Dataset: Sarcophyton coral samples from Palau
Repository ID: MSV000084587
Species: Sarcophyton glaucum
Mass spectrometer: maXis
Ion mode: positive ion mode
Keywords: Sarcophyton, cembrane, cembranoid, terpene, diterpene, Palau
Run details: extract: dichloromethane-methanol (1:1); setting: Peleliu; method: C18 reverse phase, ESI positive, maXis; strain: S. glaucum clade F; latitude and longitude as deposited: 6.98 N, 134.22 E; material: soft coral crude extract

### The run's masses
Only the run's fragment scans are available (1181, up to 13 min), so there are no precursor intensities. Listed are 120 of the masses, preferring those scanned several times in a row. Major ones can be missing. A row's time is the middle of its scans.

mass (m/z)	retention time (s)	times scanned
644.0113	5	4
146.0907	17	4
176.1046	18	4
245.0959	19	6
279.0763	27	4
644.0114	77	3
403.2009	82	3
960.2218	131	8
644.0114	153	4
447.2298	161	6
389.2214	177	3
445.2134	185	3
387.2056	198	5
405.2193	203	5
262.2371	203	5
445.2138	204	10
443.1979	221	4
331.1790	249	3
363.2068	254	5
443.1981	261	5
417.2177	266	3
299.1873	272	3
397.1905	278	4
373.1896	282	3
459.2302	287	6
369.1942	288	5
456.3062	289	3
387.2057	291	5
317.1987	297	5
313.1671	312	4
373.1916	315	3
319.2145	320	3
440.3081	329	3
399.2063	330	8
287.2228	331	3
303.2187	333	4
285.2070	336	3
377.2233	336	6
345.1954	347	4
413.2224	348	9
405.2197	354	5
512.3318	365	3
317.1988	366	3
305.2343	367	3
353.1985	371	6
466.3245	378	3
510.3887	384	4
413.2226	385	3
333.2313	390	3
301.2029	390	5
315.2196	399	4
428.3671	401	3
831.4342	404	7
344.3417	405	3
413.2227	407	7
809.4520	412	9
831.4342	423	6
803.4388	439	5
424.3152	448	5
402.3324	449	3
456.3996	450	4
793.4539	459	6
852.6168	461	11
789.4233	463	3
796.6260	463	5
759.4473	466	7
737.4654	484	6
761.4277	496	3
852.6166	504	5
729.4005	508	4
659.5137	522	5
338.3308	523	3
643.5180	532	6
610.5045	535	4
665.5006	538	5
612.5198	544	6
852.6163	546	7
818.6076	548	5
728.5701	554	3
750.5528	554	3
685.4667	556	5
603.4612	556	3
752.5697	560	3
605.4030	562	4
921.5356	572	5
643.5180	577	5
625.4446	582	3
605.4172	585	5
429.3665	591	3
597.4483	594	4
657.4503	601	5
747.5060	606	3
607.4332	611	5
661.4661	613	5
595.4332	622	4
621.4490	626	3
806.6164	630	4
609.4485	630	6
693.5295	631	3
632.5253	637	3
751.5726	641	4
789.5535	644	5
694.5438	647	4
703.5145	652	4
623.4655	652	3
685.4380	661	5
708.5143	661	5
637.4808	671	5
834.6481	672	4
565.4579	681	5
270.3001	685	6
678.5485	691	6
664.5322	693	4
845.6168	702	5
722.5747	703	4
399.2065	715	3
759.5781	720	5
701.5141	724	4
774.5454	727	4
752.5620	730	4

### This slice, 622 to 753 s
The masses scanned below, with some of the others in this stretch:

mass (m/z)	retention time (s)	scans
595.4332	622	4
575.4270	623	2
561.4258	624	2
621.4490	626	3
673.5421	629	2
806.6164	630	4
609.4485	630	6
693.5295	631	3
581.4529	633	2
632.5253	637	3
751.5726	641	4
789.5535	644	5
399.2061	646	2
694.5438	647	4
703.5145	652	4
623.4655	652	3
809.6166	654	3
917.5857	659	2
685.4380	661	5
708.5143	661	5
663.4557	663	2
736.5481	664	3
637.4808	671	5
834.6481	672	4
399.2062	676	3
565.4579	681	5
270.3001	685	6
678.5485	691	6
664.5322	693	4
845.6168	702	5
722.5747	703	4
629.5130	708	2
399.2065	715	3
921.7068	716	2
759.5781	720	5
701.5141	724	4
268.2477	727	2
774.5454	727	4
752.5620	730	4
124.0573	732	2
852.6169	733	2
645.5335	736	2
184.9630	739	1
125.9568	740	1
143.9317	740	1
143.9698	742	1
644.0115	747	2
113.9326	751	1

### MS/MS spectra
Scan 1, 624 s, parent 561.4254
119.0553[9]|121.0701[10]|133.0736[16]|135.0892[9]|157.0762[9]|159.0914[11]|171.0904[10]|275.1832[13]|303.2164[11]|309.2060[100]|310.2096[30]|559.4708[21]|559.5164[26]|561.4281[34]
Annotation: Fragments with one fitting formula: 159.0914 C10H11N2+, 157.0762 C10H9N2+.

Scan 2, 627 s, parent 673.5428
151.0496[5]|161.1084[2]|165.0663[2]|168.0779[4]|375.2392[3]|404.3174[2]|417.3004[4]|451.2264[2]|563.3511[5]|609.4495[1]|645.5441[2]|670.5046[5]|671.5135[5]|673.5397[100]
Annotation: Ion formula probably C42H73O6+. A better scan would help confirm this.

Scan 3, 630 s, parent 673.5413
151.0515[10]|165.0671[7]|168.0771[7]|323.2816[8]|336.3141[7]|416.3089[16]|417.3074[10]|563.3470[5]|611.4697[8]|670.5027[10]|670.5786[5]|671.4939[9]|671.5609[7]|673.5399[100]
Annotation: Ion formula probably C42H73O6+. A better scan would help confirm this.

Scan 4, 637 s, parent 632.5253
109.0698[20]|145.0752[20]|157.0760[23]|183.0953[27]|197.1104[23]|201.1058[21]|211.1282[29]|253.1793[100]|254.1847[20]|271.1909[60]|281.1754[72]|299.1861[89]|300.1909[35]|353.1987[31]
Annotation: Fragments with one fitting formula: 157.0760 C10H9N2+.

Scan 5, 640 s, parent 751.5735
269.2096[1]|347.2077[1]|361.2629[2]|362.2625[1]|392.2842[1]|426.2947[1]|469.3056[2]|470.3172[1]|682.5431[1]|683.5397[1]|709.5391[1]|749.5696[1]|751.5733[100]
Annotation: Tentative formulas, best first: C41H81N2NaO6P+ 0.08.

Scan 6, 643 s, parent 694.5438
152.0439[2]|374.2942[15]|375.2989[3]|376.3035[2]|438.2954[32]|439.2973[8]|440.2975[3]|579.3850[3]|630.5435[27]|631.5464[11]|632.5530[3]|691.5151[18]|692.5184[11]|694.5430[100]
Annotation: Reads as inorganic or metal-containing ion. A better scan would help confirm this. Estimated probability 0.78.

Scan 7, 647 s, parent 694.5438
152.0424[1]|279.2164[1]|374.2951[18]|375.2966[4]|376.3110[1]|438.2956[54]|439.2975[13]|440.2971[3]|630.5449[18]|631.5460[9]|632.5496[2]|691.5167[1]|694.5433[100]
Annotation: Reads as inorganic or metal-containing ion. A better scan would help confirm this. Estimated probability 0.77.

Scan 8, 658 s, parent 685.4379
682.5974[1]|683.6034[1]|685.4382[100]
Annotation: The ion is C42H63NaO4P+. This ion alone may not settle the call.

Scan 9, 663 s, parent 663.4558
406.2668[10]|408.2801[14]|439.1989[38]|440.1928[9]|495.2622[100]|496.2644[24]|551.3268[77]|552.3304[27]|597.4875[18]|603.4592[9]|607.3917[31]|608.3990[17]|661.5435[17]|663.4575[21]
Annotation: The ion is C42H64O4P+. A better scan would help confirm this.

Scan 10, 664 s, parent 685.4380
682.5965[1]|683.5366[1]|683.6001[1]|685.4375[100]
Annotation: The ion is C42H63NaO4P+. This ion alone may not settle the call.

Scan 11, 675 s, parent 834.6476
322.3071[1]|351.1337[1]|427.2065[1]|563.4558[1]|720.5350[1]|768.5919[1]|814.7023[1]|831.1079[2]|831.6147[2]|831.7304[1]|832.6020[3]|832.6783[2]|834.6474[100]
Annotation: Ion formula probably C47H89NNaO9+. This ion alone may not settle the call.

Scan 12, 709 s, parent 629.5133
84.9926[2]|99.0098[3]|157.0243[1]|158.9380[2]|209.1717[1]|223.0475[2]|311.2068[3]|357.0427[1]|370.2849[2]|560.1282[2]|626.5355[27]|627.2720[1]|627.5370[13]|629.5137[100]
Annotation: Reads as inorganic or metal-containing ion. Estimated probability 0.80.

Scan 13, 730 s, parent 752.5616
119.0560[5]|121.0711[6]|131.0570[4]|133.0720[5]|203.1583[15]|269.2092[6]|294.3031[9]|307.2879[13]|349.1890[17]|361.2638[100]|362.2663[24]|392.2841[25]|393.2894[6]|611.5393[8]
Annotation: The ion is C43H79NO7P+. A better scan would help confirm this.

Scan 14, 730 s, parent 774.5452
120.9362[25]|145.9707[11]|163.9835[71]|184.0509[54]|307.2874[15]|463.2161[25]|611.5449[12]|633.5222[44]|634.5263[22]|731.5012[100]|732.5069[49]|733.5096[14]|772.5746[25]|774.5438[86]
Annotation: A weak lead: PE O-38:5, C43H78NO7P, [M+Na]+. This ion alone may not settle the call. Estimated probability 0.62.
Assigned peaks: m/z 184.0509 C12H8O2+•; m/z 731.5012 C41H73NaO7P+ loss of C2H5N; m/z 774.5438 C43H78NNaO7P+ (precursor)

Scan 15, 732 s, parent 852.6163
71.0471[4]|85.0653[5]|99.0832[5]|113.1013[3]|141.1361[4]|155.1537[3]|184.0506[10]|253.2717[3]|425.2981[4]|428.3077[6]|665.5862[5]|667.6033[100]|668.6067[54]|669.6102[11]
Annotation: Ion formula probably C48H87NO9P+. Estimated probability 0.52.
Assigned peaks: m/z 85.0653 C5H9O+; m/z 667.6033 C45H79O3+

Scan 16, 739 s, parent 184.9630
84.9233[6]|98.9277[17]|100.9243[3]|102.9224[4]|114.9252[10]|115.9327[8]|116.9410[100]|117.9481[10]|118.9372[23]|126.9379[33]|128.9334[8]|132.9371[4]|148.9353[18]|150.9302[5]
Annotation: Reads as inorganic or metal-containing ion. Estimated probability 0.80.

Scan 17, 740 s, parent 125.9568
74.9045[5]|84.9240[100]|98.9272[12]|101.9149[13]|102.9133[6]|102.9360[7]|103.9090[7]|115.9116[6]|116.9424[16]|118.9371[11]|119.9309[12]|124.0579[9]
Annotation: Reads as inorganic or metal-containing ion. Estimated probability 0.80.

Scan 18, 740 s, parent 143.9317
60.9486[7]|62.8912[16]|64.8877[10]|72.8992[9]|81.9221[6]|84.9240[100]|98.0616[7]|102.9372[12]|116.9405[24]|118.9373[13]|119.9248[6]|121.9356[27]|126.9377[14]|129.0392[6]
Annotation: Reads as inorganic or metal-containing ion. Estimated probability 0.80.

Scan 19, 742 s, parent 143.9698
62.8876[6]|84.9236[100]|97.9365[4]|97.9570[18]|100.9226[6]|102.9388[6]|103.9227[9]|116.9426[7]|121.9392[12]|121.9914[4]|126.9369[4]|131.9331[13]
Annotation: Reads as inorganic or metal-containing ion. Estimated probability 0.80.

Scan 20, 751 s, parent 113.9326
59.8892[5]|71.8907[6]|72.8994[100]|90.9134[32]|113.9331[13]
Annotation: Reads as inorganic or metal-containing ion. A better scan would help confirm this. Estimated probability 0.78.

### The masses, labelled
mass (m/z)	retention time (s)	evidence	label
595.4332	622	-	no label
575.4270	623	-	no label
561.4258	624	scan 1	no label
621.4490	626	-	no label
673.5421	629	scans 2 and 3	tentatively C42H73O6+
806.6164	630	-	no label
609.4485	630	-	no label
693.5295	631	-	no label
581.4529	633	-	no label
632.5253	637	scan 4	no label
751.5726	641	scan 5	no label
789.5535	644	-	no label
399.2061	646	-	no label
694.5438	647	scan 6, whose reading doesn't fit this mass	no label
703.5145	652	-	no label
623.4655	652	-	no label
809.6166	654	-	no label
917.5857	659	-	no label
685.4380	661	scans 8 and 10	probably C42H63NaO4P+
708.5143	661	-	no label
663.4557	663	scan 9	probably C42H64O4P+
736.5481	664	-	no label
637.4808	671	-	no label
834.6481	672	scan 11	tentatively C47H89NNaO9+
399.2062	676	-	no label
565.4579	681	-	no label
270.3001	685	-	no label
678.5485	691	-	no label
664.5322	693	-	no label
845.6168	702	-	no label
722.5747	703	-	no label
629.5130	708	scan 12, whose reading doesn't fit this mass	no label
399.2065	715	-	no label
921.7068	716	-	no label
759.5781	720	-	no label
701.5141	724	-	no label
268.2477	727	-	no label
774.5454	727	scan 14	tentatively PE O-38:5, C43H78NO7P [M+Na]+
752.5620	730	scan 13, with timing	probably [M+H]+ of the molecule that gives 774.5454 (tentatively PE O-38:5)
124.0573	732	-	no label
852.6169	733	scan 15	tentatively C48H87NO9P+
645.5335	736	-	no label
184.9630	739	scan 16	probably an inorganic or metal-containing ion
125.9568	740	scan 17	probably an inorganic or metal-containing ion
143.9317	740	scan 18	probably an inorganic or metal-containing ion
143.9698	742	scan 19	probably an inorganic or metal-containing ion
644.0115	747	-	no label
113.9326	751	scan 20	probably an inorganic or metal-containing ion

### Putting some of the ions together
- At 727 s, 2 masses probably come from one molecule, tentatively PE O-38:5 (C43H78NO7P): 774.5454 [M+Na]+ and 752.5620 [M+H]+.